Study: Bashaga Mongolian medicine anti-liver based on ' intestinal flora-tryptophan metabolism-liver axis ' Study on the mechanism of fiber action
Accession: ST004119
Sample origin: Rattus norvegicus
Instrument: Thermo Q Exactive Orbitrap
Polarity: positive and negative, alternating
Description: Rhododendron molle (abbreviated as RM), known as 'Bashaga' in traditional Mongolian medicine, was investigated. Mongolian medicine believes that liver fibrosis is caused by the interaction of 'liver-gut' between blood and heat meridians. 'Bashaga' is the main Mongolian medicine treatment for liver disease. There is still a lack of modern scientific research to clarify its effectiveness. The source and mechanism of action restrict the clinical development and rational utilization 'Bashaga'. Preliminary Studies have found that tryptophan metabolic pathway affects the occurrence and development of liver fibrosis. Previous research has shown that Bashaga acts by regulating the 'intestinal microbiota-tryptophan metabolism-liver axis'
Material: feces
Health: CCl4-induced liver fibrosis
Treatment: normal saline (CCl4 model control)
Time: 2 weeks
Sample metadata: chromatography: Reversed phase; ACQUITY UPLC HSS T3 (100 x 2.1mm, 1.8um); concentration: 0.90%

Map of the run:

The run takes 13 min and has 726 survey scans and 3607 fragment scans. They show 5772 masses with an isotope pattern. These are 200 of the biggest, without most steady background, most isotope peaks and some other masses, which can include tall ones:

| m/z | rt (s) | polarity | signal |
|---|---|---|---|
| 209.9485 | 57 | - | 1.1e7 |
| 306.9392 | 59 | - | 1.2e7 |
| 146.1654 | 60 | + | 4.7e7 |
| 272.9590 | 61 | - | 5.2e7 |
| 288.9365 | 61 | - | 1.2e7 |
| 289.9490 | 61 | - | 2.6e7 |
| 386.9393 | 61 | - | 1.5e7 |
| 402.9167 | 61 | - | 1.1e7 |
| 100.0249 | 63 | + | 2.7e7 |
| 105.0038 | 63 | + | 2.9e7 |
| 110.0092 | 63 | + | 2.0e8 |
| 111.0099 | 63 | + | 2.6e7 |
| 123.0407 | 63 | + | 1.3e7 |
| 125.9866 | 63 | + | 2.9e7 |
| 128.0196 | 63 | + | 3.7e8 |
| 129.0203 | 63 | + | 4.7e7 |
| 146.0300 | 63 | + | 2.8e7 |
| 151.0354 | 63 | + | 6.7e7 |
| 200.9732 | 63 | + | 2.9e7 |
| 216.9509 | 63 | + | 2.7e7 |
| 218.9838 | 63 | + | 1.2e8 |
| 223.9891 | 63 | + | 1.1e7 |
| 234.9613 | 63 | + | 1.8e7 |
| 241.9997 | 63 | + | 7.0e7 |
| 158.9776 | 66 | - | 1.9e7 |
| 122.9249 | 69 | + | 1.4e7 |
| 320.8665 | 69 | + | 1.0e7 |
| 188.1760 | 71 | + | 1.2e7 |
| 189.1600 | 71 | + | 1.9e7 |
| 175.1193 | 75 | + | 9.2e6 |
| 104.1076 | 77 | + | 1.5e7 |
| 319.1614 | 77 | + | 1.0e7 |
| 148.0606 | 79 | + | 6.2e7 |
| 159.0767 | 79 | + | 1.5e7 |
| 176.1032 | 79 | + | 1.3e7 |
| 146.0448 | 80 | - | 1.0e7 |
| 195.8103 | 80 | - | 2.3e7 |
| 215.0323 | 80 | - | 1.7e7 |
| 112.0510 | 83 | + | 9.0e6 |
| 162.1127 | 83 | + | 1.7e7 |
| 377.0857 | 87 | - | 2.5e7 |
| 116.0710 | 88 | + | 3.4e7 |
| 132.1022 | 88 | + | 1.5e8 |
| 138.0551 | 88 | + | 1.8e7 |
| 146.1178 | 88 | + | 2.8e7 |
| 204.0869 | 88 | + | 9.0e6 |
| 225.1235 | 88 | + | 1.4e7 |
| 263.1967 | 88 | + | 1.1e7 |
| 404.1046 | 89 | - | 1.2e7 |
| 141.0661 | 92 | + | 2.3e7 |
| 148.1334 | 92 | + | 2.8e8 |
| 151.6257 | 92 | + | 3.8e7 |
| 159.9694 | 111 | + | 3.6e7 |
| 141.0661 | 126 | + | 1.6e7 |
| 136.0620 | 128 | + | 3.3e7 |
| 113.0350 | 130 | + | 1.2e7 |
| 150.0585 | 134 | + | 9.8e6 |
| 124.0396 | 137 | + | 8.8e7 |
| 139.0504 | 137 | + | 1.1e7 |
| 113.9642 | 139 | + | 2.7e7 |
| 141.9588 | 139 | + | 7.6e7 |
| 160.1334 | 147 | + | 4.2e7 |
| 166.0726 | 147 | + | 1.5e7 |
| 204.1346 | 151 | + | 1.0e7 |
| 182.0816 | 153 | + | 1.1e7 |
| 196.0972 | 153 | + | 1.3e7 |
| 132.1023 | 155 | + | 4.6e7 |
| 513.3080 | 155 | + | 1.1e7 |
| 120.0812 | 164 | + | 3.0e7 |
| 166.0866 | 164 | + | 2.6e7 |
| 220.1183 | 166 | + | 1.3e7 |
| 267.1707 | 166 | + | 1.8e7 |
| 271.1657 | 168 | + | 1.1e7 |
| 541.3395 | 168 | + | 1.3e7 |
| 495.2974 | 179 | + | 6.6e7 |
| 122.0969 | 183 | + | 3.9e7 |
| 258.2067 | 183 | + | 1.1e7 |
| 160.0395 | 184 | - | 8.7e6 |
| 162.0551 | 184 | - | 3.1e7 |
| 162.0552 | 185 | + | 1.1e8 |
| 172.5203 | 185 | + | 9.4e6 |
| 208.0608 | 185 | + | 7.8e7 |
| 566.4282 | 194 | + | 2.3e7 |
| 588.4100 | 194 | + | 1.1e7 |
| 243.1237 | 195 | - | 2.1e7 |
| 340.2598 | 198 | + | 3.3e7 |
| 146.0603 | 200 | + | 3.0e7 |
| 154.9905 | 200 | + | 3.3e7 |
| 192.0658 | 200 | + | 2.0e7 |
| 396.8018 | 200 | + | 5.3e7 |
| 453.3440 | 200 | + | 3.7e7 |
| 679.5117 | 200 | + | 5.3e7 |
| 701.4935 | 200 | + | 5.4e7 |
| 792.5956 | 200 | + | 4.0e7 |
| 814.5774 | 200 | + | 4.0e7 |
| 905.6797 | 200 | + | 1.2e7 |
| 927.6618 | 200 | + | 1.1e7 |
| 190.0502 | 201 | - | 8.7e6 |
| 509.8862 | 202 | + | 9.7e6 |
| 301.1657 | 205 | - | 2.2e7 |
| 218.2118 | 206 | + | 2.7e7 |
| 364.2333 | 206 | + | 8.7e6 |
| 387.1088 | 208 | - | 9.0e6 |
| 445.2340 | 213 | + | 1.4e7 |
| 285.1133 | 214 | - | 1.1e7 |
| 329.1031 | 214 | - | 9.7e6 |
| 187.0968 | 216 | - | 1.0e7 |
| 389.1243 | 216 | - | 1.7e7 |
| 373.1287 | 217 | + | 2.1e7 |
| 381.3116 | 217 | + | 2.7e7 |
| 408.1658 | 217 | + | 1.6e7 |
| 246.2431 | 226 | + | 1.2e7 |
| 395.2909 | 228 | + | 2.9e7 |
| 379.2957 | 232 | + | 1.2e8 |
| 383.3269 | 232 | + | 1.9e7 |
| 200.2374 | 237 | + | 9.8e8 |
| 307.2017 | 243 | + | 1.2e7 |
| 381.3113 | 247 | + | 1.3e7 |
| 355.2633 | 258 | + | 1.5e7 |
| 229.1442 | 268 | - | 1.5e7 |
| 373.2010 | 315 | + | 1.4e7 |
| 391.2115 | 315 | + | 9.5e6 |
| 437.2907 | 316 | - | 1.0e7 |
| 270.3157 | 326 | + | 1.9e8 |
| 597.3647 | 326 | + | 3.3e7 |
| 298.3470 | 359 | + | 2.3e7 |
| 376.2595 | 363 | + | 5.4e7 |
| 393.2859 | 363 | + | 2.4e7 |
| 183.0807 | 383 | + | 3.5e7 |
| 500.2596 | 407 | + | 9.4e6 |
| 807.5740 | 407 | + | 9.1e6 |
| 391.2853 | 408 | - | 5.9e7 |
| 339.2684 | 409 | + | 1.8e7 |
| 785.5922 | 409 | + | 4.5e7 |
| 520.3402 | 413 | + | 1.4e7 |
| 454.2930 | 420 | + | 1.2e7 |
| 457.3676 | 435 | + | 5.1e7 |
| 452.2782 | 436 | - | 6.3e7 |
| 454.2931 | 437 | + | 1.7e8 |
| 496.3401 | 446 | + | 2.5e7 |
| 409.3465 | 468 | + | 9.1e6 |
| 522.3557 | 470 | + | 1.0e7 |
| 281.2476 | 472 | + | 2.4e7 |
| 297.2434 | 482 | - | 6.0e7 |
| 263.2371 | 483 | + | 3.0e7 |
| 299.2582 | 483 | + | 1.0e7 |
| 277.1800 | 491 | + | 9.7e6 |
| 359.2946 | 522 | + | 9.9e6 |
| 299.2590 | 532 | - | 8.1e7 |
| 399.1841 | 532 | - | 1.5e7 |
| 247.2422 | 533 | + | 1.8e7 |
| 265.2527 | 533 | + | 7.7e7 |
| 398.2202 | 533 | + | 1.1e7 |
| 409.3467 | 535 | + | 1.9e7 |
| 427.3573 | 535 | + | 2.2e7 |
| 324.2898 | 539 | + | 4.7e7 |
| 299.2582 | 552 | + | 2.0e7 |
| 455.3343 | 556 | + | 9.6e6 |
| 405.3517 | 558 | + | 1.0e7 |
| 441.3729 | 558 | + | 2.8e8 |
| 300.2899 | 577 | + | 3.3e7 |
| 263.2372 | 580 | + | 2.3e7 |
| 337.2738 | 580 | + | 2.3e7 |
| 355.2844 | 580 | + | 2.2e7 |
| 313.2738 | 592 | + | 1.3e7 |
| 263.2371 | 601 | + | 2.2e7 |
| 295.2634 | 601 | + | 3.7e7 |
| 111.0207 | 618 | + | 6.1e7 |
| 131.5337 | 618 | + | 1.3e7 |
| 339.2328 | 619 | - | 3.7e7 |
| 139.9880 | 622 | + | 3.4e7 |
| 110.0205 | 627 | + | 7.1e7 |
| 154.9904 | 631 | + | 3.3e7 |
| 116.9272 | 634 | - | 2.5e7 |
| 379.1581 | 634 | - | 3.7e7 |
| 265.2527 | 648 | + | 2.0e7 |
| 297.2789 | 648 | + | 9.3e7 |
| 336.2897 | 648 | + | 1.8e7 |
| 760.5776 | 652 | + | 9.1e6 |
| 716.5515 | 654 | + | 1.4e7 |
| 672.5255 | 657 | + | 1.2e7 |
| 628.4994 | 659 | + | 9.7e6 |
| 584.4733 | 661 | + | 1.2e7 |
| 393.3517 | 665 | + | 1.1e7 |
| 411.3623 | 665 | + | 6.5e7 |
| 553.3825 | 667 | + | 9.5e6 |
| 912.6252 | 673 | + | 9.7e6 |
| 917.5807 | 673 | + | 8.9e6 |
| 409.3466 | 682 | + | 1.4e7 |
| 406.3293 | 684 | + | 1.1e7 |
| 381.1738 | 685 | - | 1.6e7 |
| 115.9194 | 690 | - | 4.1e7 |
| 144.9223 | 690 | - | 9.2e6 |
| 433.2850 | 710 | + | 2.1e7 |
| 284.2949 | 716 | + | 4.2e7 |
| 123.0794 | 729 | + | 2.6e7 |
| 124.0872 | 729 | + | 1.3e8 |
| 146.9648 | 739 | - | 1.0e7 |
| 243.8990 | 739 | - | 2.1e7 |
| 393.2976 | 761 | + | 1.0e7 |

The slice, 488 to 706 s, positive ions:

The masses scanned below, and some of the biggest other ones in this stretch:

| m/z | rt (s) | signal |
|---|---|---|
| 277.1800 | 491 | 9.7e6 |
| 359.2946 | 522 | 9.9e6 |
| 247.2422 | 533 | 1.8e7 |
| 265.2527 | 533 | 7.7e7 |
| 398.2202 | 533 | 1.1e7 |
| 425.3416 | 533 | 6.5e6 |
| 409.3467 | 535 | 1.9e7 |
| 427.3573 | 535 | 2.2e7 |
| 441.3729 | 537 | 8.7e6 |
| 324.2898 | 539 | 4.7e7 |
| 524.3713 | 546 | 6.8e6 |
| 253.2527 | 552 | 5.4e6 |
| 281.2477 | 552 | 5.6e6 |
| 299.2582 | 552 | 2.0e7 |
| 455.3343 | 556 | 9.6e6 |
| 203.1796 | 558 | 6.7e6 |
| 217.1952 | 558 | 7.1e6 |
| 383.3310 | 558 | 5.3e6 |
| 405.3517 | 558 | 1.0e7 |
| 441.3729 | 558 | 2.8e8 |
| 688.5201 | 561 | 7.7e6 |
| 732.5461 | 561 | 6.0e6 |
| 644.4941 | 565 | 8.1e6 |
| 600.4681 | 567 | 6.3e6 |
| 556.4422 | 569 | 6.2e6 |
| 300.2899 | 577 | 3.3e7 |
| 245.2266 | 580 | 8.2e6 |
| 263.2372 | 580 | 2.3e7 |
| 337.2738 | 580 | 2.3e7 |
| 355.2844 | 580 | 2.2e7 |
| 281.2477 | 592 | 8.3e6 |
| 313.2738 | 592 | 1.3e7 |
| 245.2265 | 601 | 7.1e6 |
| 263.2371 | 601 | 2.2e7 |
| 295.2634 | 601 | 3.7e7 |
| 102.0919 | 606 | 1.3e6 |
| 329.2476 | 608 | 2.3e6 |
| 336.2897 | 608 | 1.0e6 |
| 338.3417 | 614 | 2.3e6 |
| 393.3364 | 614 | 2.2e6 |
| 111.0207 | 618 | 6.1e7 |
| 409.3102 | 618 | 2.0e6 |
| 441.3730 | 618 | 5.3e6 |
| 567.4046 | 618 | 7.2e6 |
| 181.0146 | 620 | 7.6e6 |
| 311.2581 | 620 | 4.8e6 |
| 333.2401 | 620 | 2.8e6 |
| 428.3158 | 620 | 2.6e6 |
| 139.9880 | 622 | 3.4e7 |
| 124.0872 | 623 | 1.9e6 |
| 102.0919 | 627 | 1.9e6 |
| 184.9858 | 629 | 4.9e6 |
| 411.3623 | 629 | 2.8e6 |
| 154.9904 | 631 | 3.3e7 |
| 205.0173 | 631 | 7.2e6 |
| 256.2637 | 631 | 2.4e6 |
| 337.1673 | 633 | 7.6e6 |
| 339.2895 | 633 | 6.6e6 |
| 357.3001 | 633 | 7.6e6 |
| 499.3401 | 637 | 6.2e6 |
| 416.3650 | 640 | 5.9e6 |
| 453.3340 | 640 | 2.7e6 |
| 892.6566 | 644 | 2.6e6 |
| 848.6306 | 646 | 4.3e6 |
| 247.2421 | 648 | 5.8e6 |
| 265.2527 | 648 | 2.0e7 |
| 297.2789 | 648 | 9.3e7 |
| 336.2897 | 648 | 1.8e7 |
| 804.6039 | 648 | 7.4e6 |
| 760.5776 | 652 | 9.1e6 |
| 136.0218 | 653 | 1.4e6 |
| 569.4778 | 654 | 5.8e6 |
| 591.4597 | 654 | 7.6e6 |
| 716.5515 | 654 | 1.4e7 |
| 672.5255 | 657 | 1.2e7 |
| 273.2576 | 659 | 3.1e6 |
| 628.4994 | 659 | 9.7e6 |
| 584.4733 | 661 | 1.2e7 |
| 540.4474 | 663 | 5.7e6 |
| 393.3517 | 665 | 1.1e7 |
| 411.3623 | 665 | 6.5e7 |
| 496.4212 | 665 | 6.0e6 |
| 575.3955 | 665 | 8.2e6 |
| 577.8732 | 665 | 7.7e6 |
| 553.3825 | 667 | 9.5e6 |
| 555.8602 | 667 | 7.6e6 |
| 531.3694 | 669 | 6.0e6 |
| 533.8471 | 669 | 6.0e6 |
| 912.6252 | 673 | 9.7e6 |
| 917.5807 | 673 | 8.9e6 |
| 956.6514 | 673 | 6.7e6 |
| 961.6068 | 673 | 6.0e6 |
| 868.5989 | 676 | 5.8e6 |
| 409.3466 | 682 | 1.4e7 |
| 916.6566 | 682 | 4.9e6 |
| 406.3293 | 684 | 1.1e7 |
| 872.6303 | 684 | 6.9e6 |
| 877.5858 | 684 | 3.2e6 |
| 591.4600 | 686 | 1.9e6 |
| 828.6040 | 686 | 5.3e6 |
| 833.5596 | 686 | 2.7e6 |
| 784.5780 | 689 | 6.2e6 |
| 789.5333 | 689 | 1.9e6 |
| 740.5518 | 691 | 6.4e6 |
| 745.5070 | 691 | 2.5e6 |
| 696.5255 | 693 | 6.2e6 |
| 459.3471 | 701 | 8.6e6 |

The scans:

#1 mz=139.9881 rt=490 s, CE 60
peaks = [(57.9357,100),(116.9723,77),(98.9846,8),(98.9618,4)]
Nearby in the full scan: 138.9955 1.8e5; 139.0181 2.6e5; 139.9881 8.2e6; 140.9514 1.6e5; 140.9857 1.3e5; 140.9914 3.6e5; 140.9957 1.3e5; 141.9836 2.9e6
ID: Likely inorganic or metal-containing ion. Confidence 0.80.

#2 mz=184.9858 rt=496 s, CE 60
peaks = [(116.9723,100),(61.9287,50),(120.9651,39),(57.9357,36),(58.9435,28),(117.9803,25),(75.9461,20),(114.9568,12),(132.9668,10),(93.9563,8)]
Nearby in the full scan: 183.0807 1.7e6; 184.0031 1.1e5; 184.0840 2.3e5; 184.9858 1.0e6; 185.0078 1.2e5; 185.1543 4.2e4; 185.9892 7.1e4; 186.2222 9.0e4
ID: Likely inorganic or metal-containing ion. Confidence 0.80.

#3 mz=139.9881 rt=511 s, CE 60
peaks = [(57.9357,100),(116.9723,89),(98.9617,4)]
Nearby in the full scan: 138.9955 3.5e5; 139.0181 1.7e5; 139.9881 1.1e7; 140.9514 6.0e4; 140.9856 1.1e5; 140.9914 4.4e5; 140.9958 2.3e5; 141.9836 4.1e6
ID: Likely inorganic or metal-containing ion. Confidence 0.80.

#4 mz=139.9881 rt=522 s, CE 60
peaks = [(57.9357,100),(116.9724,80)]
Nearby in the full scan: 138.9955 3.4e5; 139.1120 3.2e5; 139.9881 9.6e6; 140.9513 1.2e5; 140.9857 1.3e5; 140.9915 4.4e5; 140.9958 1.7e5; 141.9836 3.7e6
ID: Likely inorganic or metal-containing ion. Confidence 0.80.

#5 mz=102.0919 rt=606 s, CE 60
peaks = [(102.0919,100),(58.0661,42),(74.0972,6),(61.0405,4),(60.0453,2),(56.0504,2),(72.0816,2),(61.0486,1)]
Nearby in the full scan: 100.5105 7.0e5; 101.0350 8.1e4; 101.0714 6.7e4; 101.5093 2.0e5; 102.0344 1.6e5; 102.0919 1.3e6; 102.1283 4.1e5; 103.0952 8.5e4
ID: The ion is C5H12NO+. Confidence 1.00.
Fragment ions:
56.0504 = C3H6N+
58.0661 = C3H8N+
60.0453 = C2H6NO+
74.0972 = C4H12N+
102.0919 = precursor

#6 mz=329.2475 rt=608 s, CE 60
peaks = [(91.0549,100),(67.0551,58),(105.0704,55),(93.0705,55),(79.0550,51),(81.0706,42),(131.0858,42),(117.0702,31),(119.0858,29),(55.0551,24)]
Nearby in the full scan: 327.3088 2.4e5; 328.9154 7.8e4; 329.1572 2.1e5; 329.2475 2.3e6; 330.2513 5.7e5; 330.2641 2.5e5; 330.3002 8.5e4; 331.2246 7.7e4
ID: The ion is C22H33O2+. Confidence 1.00. Likely class: Fatty Acyls.
Fragment ions:
55.0551 = C4H7+
67.0551 = C5H7+
79.0550 = C6H7+
81.0706 = C6H9+
91.0549 = C7H7+
93.0705 = C7H9+
105.0704 = C8H9+
117.0702 = C9H9+
119.0858 = C9H11+
131.0858 = C10H11+

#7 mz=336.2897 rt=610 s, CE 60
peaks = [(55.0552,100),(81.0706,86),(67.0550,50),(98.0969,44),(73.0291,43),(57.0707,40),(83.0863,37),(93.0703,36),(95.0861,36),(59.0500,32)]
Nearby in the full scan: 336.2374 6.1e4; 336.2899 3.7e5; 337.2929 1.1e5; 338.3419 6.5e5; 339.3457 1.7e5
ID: The ion is C21H38NO2+. Confidence 0.96.
Fragment ions:
55.0552 = C4H7+
57.0707 = C4H9+
59.0500 = C3H7O+
67.0550 = C5H7+
73.0291 = C3H5O2+
81.0706 = C6H9+
83.0863 = C6H11+
93.0703 = C7H9+
95.0861 = C7H11+
98.0969 = C6H12N+

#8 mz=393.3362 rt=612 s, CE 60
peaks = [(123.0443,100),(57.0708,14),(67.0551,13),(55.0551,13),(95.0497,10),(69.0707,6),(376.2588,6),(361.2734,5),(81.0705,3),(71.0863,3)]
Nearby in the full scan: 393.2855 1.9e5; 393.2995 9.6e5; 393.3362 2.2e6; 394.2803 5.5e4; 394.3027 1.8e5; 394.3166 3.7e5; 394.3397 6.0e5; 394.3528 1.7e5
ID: Ion C25H45O3+, likely [M+H]+ of C25H44O3; structure open. Confidence 0.98.
Candidates for C25H44O3 [M+H]+, with the chance of each:
5-(2-hydroxynonadecyl)benzene-1,3-diol, CCCCCCCCCCCCCCCCCC(O)Cc1cc(O)cc(O)c1 (in silico) (0.10)
other (0.90)
Fragment ions:
55.0551 = C4H7+
57.0708 = C4H9+
67.0551 = C5H7+
69.0707 = C5H9+
95.0497 = C6H7O+
123.0443 = C7H7O2+

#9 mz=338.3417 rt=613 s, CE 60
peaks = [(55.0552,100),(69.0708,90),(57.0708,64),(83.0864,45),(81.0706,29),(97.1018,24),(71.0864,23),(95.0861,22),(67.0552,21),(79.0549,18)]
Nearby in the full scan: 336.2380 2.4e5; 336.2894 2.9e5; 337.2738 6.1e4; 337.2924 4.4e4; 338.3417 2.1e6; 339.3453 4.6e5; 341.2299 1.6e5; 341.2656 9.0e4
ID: The ion is C22H44NO+. Confidence 1.00. Likely class: Fatty Acyls.
Fragment ions:
55.0552 = C4H7+
57.0708 = C4H9+
67.0552 = C5H7+
69.0708 = C5H9+
71.0864 = C5H11+
79.0549 = C6H7+
81.0706 = C6H9+
83.0864 = C6H11+
95.0861 = C7H11+
97.1018 = C7H13+

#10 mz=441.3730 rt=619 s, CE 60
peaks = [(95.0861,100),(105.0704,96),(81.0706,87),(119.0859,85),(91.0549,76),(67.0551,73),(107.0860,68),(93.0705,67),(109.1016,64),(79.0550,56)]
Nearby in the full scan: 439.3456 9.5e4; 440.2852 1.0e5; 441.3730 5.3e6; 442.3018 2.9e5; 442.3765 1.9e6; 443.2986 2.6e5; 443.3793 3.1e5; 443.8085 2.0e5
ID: Ion C30H49O2+, likely [M+H]+ of C30H48O2; structure open. Confidence 0.81.
Candidates for C30H48O2 [M+H]+, with the chance of each:
Soyaspongenol C, CC1(C)C=CC2(C)CCC3(C)C(=CCC4C5(C)CCC(O)C(C)(CO)C5CCC43C)C2C1 (0.08)
betulone, C=C(C)C1CCC2(CO)CCC3(C)C(CCC4C5(C)CCC(=O)C(C)(C)C5CCC43C)C12 (0.08)
allobetulone, CC1(C)CCC23CCC4(C)C(CCC5C6(C)CCC(=O)C(C)(C)C6CCC54C)C2C1OC3 (0.06)
other (0.78)
Fragment ions:
67.0551 = C5H7+
79.0550 = C6H7+
81.0706 = C6H9+
91.0549 = C7H7+
93.0705 = C7H9+
95.0861 = C7H11+
105.0704 = C8H9+
107.0860 = C8H11+
109.1016 = C8H13+
119.0859 = C9H11+

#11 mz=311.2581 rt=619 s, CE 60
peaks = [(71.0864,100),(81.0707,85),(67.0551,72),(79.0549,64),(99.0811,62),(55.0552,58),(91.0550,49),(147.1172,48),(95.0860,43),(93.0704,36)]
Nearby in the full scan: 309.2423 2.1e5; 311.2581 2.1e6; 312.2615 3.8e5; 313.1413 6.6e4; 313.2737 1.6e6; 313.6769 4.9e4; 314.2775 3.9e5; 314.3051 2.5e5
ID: A weak lead: FA 18:2;O methyl ester, C19H34O3, [M+H]+. Confidence 0.52.
Fragment ions:
55.0552 = C4H7+
67.0551 = C5H7+
71.0864 = C5H11+
79.0549 = C6H7+
81.0707 = C6H9+
91.0550 = C7H7+
93.0704 = C7H9+
95.0860 = C7H11+
99.0811 = C6H11O+
147.1172 = C11H15+

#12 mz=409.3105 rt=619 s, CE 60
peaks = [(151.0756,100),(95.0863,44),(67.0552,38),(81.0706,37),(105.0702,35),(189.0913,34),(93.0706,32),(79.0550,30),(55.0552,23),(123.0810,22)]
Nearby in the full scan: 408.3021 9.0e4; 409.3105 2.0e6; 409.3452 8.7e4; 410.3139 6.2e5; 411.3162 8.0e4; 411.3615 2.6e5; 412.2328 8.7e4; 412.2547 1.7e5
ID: The ion is C28H41O2+. Confidence 0.99. Likely class: Prenol lipids.
Fragment ions:
55.0552 = C4H7+
67.0552 = C5H7+
79.0550 = C6H7+
81.0706 = C6H9+
93.0706 = C7H9+
95.0863 = C7H11+
105.0702 = C8H9+
123.0810 = C8H11O+
151.0756 = C9H11O2+
189.0913 = C12H13O2+

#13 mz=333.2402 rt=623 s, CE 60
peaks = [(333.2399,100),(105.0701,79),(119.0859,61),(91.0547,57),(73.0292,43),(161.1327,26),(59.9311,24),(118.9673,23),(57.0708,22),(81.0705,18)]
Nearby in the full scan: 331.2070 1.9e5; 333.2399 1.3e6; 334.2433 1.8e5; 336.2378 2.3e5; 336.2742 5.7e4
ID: Elutes with scan 11, and the two masses fit one molecule, C19H34O3, as [M+H]+ there and [M+Na]+ here. So this ion is probably C19H34NaO3+.
Fragment ions:
57.0708 = C4H9+
73.0292 = C3H5O2+
81.0705 = C6H9+
91.0547 = C7H7+
105.0701 = C8H9+
119.0859 = C9H11+
161.1327 = C12H17+
333.2399 = precursor

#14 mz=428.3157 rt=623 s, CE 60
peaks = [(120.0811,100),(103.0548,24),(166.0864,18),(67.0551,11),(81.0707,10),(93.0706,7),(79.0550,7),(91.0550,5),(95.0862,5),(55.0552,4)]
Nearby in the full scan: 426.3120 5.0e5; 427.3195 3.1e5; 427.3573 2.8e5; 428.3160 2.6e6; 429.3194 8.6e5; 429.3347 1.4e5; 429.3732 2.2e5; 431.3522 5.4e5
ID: Ion C27H42NO3+, likely [M+H]+ of C27H41NO3; structure open. Confidence 0.95. Likely class: Carboxylic acids and derivatives.
Fragment ions:
55.0552 = C4H7+
67.0551 = C5H7+
79.0550 = C6H7+
81.0707 = C6H9+
91.0550 = C7H7+
93.0706 = C7H9+
95.0862 = C7H11+
103.0548 = C8H7+
120.0811 = C8H10N+
166.0864 = C9H12NO2+

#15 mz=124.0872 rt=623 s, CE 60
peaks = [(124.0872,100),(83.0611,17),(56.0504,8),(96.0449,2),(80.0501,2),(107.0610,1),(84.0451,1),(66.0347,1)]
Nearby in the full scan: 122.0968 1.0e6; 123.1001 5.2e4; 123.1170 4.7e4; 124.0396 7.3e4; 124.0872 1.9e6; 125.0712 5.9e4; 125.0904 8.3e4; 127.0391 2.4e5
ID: The ion is C6H10N3+. Confidence 0.97.
Fragment ions:
56.0504 = C3H6N+
80.0501 = C5H6N+
83.0611 = C4H7N2+
107.0610 = C6H7N2+
124.0872 = precursor

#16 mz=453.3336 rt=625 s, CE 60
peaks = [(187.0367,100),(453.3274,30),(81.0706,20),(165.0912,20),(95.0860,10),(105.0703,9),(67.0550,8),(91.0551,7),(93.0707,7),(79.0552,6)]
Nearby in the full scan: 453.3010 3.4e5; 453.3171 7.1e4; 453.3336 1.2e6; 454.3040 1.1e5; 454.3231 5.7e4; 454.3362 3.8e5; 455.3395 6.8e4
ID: By mass alone: 105.0703 C8H9+, 95.0860 C7H11+, 93.0707 C7H9+, 91.0551 C7H7+, 81.0706 C6H9+, 67.0550 C5H7+. Formula: undetermined. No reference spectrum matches.

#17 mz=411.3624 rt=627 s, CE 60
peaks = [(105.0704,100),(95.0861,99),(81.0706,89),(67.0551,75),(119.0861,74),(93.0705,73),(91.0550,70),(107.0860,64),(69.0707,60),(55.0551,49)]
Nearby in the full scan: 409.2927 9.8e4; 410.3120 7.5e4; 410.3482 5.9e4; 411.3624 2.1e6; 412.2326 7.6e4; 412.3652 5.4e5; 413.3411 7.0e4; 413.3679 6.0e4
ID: The ion is C29H47O+. Confidence 1.00.
Fragment ions:
55.0551 = C4H7+
67.0551 = C5H7+
69.0707 = C5H9+
81.0706 = C6H9+
91.0550 = C7H7+
93.0705 = C7H9+
95.0861 = C7H11+
105.0704 = C8H9+
107.0860 = C8H11+
119.0861 = C9H11+

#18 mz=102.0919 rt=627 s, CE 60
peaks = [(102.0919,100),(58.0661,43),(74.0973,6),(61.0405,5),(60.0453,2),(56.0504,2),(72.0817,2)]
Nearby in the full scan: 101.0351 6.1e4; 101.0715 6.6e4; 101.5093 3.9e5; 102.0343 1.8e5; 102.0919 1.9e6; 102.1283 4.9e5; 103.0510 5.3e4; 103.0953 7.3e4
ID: The ion is C5H12NO+. Confidence 1.00.
Fragment ions:
56.0504 = C3H6N+
58.0661 = C3H8N+
60.0453 = C2H6NO+
74.0973 = C4H12N+
102.0919 = precursor

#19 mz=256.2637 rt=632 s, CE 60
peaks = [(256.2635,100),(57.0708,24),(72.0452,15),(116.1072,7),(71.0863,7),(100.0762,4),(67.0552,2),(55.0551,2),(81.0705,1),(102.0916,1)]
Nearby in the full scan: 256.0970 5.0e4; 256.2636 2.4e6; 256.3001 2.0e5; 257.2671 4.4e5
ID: Ion C16H34NO+, likely [M+H]+ of C16H33NO; structure open. Confidence 0.99.
Fragment ions:
55.0551 = C4H7+
57.0708 = C4H9+
67.0552 = C5H7+
71.0863 = C5H11+
72.0452 = C3H6NO+
81.0705 = C6H9+
100.0762 = C5H10NO+
102.0916 = C5H12NO+
116.1072 = C6H14NO+
256.2635 = precursor

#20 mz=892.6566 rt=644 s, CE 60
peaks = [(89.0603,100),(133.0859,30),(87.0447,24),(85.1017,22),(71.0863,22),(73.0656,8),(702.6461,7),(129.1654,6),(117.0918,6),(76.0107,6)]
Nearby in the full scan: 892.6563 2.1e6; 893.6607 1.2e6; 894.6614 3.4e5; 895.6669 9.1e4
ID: Ion C44H94NO16+, likely [M+NH4]+ of C44H90O16; structure open. Confidence 0.90. Likely class: Organooxygen compounds.
Candidates for C44H90O16 [M+NH4]+, with the chance of each:
CCCCCCCCCCCCCCOCCOCCOCCOCCOCCOCCOCCOCCOCCOCCOCCOCCOCCOCCOCCO (0.48)
other (0.52)
Fragment ions:
71.0863 = C5H11+
73.0656 = C4H9O+
85.1017 = C6H13+
87.0447 = C4H7O2+
89.0603 = C4H9O2+
117.0918 = C6H13O2+
129.1654 = C9H21+
133.0859 = C6H13O3+

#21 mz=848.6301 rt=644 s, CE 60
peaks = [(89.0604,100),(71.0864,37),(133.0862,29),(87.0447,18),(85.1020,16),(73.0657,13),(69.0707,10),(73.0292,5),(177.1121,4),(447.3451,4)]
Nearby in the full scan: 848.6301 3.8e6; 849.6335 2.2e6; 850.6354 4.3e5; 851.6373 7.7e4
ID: Ion C42H90NO15+, likely [M+NH4]+ of C42H86O15; structure open. Confidence 0.93. Likely class: Organooxygen compounds.
Fragment ions:
69.0707 = C5H9+
71.0864 = C5H11+
73.0292 = C3H5O2+
73.0657 = C4H9O+
85.1020 = C6H13+
87.0447 = C4H7O2+
89.0604 = C4H9O2+
133.0862 = C6H13O3+
177.1121 = C8H17O4+

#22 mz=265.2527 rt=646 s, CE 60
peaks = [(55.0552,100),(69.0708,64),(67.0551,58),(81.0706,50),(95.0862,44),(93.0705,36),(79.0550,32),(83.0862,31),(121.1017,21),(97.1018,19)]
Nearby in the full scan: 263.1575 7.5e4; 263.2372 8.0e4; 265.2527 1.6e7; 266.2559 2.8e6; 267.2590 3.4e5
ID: The ion is C18H33O+. Confidence 1.00.
Fragment ions:
55.0552 = C4H7+
67.0551 = C5H7+
69.0708 = C5H9+
79.0550 = C6H7+
81.0706 = C6H9+
83.0862 = C6H11+
93.0705 = C7H9+
95.0862 = C7H11+
97.1018 = C7H13+
121.1017 = C9H13+

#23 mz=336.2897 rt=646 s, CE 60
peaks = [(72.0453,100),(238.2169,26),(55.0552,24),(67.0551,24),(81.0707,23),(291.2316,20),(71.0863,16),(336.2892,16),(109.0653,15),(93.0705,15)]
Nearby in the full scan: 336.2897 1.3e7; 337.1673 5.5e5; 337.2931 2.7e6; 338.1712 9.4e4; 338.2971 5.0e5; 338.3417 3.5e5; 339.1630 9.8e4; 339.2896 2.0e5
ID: The ion is C21H38NO2+. Confidence 0.96.
Fragment ions:
55.0552 = C4H7+
67.0551 = C5H7+
71.0863 = C5H11+
72.0453 = C3H6NO+
81.0707 = C6H9+
93.0705 = C7H9+
109.0653 = C7H9O+
238.2169 = C15H28NO+
336.2892 = precursor

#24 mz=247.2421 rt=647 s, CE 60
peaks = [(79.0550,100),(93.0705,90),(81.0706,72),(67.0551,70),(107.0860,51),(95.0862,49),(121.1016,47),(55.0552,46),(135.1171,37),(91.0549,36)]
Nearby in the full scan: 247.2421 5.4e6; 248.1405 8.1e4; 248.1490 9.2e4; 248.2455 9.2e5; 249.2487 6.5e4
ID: The ion is C18H31+. Confidence 0.99.
Candidates, with the chance of each:
octadeca-3,6,9,12-tetraene, CCC=CCC=CCC=CCC=CCCCCC as [M+H]+ (0.19)
octadeca-7,9,12-trien-6-ol, CCCCCC=CCC=CC=CC(O)CCCCC as [M+H-H2O]+ (0.07)
other (0.74)
Fragment ions:
55.0552 = C4H7+
67.0551 = C5H7+
79.0550 = C6H7+
81.0706 = C6H9+
91.0549 = C7H7+
93.0705 = C7H9+
95.0862 = C7H11+
107.0860 = C8H11+
121.1016 = C9H13+
135.1171 = C10H15+

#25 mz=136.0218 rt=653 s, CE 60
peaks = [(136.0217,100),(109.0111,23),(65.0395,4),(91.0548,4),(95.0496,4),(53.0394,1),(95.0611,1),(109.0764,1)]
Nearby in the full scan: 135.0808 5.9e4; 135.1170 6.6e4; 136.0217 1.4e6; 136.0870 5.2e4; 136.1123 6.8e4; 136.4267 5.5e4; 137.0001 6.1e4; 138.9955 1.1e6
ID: The ion is C7H6NS+. Confidence 1.00.
Fragment ions:
65.0395 = C5H5+
109.0111 = C6H5S+
136.0217 = precursor

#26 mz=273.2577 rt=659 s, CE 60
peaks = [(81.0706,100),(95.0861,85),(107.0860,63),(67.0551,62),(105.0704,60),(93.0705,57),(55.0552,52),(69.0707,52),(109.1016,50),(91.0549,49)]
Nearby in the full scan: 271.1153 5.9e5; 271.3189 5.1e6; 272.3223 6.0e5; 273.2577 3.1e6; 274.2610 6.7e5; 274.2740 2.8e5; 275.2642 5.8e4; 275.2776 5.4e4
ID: The ion is C20H33+. Confidence 1.00.
Fragment ions:
55.0552 = C4H7+
67.0551 = C5H7+
69.0707 = C5H9+
81.0706 = C6H9+
91.0549 = C7H7+
93.0705 = C7H9+
95.0861 = C7H11+
105.0704 = C8H9+
107.0860 = C8H11+
109.1016 = C8H13+

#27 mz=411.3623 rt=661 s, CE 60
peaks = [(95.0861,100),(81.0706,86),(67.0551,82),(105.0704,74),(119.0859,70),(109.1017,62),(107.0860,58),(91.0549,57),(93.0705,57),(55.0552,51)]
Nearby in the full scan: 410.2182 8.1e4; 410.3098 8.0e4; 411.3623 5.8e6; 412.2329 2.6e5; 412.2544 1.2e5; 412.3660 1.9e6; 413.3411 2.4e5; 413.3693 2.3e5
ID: The ion is C29H47O+. Confidence 1.00.
Fragment ions:
55.0552 = C4H7+
67.0551 = C5H7+
81.0706 = C6H9+
91.0549 = C7H7+
93.0705 = C7H9+
95.0861 = C7H11+
105.0704 = C8H9+
107.0860 = C8H11+
109.1017 = C8H13+
119.0859 = C9H11+

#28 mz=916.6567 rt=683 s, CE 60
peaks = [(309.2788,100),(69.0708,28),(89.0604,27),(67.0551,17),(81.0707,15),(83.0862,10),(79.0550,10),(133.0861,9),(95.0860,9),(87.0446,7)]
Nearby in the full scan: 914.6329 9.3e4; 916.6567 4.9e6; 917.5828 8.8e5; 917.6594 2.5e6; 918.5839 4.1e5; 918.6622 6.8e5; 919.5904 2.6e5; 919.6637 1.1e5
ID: Tentative composition C46H94NO16+.

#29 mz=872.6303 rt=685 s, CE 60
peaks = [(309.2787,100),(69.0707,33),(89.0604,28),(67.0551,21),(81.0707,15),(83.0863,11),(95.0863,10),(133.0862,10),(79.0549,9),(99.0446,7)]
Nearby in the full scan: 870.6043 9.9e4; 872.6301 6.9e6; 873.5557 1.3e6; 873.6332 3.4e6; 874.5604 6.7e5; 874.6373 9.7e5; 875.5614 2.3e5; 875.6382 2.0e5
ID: Tentative composition C44H90NO15+. Confidence 0.71.
Candidates for C44H86O15 [M+NH4]+, with the chance of each:
CCCCCCCCC=CCCCCCCCC(=O)OCCOCCOCCOCCOCCOCCOCCOCCOCCOCCOCCOCCOCCO (in silico) (0.19)
other (0.81)
Fragment ions:
67.0551 = C5H7+
69.0707 = C5H9+
79.0549 = C6H7+
81.0707 = C6H9+
83.0863 = C6H11+
89.0604 = C4H9O2+
95.0863 = C7H11+
99.0446 = C5H7O2+
133.0862 = C6H13O3+

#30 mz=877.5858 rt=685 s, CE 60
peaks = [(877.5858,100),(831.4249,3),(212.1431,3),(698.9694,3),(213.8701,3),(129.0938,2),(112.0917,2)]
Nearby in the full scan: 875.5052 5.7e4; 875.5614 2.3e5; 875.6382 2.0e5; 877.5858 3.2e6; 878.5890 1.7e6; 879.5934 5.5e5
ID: Tentative composition C44H86NaO15+. Another ion of the same compound would help confirm this.

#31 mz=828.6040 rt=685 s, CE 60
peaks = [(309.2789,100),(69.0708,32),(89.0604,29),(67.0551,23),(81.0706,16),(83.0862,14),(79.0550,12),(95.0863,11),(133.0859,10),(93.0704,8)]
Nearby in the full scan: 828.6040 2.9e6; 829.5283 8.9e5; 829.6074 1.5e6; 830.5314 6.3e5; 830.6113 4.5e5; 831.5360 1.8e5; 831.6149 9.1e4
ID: The ion is C42H86NO14+. Confidence 0.99.
Fragment ions:
67.0551 = C5H7+
69.0708 = C5H9+
79.0550 = C6H7+
81.0706 = C6H9+
83.0862 = C6H11+
89.0604 = C4H9O2+
93.0704 = C7H9+
95.0863 = C7H11+
133.0859 = C6H13O3+

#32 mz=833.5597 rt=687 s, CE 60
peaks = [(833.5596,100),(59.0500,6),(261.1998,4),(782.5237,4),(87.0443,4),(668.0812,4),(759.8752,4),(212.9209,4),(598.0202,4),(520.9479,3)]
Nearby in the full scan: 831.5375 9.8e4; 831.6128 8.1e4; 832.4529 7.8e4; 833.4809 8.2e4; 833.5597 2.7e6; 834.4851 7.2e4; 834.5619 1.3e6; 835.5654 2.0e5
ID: The ion is C42H82NaO14+. Another ion of the same compound would help confirm this.

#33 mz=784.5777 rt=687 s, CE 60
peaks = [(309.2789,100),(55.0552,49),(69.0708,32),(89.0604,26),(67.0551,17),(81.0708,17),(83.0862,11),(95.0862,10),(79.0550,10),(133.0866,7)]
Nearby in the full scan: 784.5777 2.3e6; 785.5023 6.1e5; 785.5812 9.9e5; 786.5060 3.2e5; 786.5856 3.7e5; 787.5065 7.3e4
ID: Ion C40H82NO13+, likely [M+NH4]+ of C40H78O13; structure open. Confidence 0.92.
Candidates for C40H78O13 [M+NH4]+, with the chance of each:
CCCCCCCCC=CCCCCCCCC(=O)OCCOCCOCCOCCOCCOCCOCCOCCOCCOCCOCCO (in silico) (0.21)
other (0.79)
Fragment ions:
55.0552 = C4H7+
67.0551 = C5H7+
69.0708 = C5H9+
79.0550 = C6H7+
81.0708 = C6H9+
83.0862 = C6H11+
89.0604 = C4H9O2+
95.0862 = C7H11+
133.0866 = C6H13O3+

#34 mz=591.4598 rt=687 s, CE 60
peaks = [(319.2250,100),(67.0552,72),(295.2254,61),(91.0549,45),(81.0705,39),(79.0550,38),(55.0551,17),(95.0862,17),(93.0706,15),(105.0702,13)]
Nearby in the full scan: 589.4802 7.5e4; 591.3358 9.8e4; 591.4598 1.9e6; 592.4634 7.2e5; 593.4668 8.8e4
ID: Tentative composition C34H64NaO6+. This scan alone may not settle the call. Confidence 0.73.
Fragment ions:
55.0551 = C4H7+
67.0552 = C5H7+
79.0550 = C6H7+
81.0705 = C6H9+
91.0549 = C7H7+
93.0706 = C7H9+
95.0862 = C7H11+
105.0702 = C8H9+
295.2254 = C16H32NaO3+
319.2250 = C18H32NaO3+

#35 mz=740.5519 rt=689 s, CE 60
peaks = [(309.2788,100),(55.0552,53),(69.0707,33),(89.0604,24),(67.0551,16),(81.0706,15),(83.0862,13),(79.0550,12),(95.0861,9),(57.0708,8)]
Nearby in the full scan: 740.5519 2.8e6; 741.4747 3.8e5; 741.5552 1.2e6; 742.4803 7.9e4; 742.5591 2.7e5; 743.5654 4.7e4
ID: Ion C38H78NO12+, likely [M+NH4]+ of C38H74O12; structure open. Confidence 0.76.
Candidates for C38H74O12 [M+NH4]+, with the chance of each:
CCCCCCCCC=CCCCCCCCC(=O)OCCOCCOCCOCCOCCOCCOCCOCCOCCOCCO (in silico) (0.20)
other (0.80)
Fragment ions:
55.0552 = C4H7+
57.0708 = C4H9+
67.0551 = C5H7+
69.0707 = C5H9+
79.0550 = C6H7+
81.0706 = C6H9+
83.0862 = C6H11+
89.0604 = C4H9O2+
95.0861 = C7H11+

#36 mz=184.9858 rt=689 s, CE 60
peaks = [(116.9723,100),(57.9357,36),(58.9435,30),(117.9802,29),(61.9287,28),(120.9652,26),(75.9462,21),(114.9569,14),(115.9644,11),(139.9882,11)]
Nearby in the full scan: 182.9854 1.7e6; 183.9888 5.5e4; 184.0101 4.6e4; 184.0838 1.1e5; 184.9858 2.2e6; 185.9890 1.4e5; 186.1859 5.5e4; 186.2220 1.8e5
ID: Likely inorganic or metal-containing ion. Confidence 0.80.

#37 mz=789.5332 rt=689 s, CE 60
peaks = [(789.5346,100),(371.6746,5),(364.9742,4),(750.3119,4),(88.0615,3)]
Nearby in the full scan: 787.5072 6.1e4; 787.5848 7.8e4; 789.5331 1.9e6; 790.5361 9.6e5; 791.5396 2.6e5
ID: Appears at about the same time as scan 33, and together they fit one molecule, C40H78O13, as [M+NH4]+ there and [M+Na]+ here. The ion is then C40H78NaO13+.

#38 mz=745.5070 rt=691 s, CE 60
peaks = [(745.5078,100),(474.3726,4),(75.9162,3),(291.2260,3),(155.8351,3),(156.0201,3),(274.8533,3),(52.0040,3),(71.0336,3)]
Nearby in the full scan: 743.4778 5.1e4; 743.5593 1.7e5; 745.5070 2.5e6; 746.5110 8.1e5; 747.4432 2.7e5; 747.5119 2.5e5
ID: Elutes with scan 35, and together they fit one molecule, C38H74O12, as [M+NH4]+ there and [M+Na]+ here. The ion is then C38H74NaO12+.

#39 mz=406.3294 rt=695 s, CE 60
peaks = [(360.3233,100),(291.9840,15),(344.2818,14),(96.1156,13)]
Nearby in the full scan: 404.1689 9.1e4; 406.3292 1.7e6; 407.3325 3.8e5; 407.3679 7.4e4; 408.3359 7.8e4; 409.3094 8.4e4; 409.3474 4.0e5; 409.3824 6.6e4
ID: Tentative composition C23H45NNaO3+. This scan alone may not settle the call.

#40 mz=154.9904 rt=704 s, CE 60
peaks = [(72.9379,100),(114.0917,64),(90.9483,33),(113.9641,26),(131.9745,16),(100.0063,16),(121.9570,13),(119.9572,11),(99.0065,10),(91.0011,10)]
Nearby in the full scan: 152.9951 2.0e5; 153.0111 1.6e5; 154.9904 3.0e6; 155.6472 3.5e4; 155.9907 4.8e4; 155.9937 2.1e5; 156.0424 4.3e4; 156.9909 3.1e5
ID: Likely inorganic or metal-containing ion. Confidence 0.80.

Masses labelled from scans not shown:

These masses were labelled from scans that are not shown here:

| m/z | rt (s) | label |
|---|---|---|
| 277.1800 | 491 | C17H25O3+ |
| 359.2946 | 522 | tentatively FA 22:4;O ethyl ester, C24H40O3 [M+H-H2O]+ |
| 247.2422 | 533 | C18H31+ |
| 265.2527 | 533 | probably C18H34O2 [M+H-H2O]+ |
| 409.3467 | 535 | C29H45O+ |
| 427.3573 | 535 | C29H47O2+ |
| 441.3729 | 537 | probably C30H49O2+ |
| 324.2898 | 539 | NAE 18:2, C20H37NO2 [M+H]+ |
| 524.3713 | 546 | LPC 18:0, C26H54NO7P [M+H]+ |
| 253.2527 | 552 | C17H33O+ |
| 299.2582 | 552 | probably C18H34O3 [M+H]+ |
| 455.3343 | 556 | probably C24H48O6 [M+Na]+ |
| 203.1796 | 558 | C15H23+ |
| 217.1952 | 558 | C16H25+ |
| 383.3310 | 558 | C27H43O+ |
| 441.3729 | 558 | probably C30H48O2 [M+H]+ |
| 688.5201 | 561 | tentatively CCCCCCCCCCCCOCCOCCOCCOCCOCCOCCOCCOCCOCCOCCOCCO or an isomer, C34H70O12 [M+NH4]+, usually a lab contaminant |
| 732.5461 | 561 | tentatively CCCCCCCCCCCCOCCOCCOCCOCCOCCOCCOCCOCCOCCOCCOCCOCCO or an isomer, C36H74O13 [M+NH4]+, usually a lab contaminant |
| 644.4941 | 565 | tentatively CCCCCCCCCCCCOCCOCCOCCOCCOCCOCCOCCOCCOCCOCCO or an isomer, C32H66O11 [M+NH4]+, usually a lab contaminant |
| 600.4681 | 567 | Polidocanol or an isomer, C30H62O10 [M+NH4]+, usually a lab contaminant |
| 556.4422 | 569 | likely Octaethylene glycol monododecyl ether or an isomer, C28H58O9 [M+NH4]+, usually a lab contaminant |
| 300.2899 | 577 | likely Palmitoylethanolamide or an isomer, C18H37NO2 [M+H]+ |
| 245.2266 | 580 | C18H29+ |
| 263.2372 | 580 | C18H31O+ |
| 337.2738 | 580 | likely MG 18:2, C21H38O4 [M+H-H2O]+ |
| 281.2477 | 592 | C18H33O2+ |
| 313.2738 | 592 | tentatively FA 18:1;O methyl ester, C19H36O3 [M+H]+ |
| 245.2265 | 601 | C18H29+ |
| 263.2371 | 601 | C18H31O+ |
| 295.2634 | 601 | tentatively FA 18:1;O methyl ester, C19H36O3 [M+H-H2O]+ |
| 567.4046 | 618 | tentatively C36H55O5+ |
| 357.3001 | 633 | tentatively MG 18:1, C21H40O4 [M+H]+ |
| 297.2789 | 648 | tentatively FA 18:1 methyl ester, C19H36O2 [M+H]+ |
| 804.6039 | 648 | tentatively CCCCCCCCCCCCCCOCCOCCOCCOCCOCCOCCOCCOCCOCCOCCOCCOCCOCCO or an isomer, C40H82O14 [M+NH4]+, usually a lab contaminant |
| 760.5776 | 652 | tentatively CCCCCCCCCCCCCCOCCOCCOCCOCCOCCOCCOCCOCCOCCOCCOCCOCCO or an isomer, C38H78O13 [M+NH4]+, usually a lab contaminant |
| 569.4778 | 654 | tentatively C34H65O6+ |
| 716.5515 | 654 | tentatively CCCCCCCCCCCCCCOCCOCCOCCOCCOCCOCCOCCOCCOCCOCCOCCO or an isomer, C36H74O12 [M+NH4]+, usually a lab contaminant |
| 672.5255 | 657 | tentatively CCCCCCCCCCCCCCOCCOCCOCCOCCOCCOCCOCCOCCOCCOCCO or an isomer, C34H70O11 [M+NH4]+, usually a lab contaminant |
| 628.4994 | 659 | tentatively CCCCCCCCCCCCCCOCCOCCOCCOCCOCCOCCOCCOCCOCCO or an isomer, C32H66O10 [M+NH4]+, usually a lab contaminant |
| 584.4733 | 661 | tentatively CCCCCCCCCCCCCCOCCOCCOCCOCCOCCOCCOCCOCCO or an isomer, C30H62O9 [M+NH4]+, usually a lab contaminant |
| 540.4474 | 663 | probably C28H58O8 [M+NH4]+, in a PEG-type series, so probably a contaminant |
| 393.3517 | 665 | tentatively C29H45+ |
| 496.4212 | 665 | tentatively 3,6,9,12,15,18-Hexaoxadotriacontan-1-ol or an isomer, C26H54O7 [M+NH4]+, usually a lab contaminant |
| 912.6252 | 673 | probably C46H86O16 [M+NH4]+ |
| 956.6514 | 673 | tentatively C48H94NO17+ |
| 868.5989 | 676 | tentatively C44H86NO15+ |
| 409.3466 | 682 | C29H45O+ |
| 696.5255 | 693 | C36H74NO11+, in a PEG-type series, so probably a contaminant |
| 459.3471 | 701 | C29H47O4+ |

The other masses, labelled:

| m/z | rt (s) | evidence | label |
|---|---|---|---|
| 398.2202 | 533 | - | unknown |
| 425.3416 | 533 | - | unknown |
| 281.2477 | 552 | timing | probably [M+H-H2O]+ of the molecule that gives 299.2582 (C18H34O3) |
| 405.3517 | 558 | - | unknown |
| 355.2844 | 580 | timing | probably [M+H]+ of the molecule that gives 337.2738 (likely MG 18:2) |
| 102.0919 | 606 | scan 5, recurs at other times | C5H12NO+ (perhaps background, or a peak's tail) |
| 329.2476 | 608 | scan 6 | C22H33O2+ |
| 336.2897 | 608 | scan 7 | C21H38NO2+ |
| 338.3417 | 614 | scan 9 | C22H44NO+ |
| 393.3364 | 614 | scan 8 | probably C25H44O3 [M+H]+ |
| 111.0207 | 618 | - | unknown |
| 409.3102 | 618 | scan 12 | C28H41O2+ |
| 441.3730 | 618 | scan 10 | probably C30H48O2 [M+H]+ |
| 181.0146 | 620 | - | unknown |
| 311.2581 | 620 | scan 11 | tentatively FA 18:2;O methyl ester, C19H34O3 [M+H]+ |
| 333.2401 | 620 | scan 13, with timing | probably [M+Na]+ of the molecule that gives 311.2581 (tentatively FA 18:2;O methyl ester) |
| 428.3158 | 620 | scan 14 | probably C27H41NO3 [M+H]+ |
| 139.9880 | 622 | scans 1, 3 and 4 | probably an inorganic or metal-containing ion |
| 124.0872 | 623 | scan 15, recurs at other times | C6H10N3+ (perhaps background, or a peak's tail) |
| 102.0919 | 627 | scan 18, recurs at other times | C5H12NO+ (perhaps background, or a peak's tail) |
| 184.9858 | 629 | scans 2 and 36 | probably an inorganic or metal-containing ion |
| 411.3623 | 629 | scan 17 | C29H47O+ |
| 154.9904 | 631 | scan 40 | probably an inorganic or metal-containing ion |
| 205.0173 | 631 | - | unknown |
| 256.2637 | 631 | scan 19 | probably C16H33NO [M+H]+ |
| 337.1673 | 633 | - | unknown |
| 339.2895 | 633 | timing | probably [M+H-H2O]+ of the molecule that gives 357.3001 (tentatively MG 18:1) |
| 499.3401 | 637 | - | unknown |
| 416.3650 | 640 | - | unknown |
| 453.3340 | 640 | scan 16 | unknown |
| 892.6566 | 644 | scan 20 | probably C44H90O16 [M+NH4]+, in a PEG-type series, so probably a contaminant |
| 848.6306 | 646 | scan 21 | probably C42H86O15 [M+NH4]+, in a PEG-type series, so probably a contaminant |
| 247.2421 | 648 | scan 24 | C18H31+ |
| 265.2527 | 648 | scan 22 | C18H33O+ |
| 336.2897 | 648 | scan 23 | C21H38NO2+ |
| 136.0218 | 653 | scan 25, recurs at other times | C7H6NS+ (perhaps background, or a peak's tail) |
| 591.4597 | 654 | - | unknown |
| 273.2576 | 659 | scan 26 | C20H33+ |
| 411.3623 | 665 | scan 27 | C29H47O+ |
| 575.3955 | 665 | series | probably a PEG-type polymer or detergent, in a series 44.026 Da apart in neutral mass |
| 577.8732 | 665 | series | probably a PEG-type polymer or detergent, in a series 44.026 Da apart in neutral mass |
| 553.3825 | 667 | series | probably a PEG-type polymer or detergent, in a series 44.026 Da apart in neutral mass |
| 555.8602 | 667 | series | probably a PEG-type polymer or detergent, in a series 44.026 Da apart in neutral mass |
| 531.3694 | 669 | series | probably a PEG-type polymer or detergent, in a series 44.026 Da apart in neutral mass |
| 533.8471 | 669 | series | probably a PEG-type polymer or detergent, in a series 44.026 Da apart in neutral mass |
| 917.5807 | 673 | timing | probably [M+Na]+ of the molecule that gives 912.6252 (C46H86O16) |
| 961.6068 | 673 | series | probably a PEG-type polymer or detergent, in a series 44.026 Da apart in neutral mass |
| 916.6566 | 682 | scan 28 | tentatively C46H94NO16+, in a PEG-type series, so probably a contaminant |
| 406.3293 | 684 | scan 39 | tentatively C23H45NNaO3+ |
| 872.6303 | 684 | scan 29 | tentatively C44H90NO15+, in a PEG-type series, so probably a contaminant |
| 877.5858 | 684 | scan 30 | tentatively C44H86NaO15+, in a PEG-type series, so probably a contaminant |
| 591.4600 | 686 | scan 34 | tentatively C34H64NaO6+ |
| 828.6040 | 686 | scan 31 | C42H86NO14+, in a PEG-type series, so probably a contaminant |
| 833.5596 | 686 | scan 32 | probably C42H82NaO14+, in a PEG-type series, so probably a contaminant |
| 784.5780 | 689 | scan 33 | probably C40H78O13 [M+NH4]+, in a PEG-type series, so probably a contaminant |
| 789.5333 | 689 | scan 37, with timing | probably [M+Na]+ of the molecule that gives 784.5780 (C40H78O13), in a PEG-type series, so probably a contaminant |
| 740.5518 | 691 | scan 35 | probably C38H74O12 [M+NH4]+, in a PEG-type series, so probably a contaminant |
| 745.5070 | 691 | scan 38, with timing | probably [M+Na]+ of the molecule that gives 740.5518 (C38H74O12), in a PEG-type series, so probably a contaminant |

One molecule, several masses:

- At 552 s, 2 masses probably come from one molecule, C18H34O3: 299.2582 [M+H]+ and 281.2477 [M+H-H2O]+.
- At 580 s, 2 masses probably come from one molecule, likely MG 18:2 (C21H38O4): 337.2738 [M+H-H2O]+ and 355.2844 [M+H]+.
- At 620 s, 2 masses probably come from one molecule, tentatively FA 18:2;O methyl ester (C19H34O3): 311.2581 [M+H]+ and 333.2401 [M+Na]+.
- At 633 s, 2 masses probably come from one molecule, tentatively MG 18:1 (C21H40O4): 357.3001 [M+H]+ and 339.2895 [M+H-H2O]+.
- At 673 s, 2 masses probably come from one molecule, C46H86O16: 912.6252 [M+NH4]+ and 917.5807 [M+Na]+.
- At 689 s, 2 masses probably come from one molecule, C40H78O13, in a PEG-type series, so probably a contaminant: 784.5780 [M+NH4]+ and 789.5333 [M+Na]+.
- At 691 s, 2 masses probably come from one molecule, C38H74O12, in a PEG-type series, so probably a contaminant: 740.5518 [M+NH4]+ and 745.5070 [M+Na]+.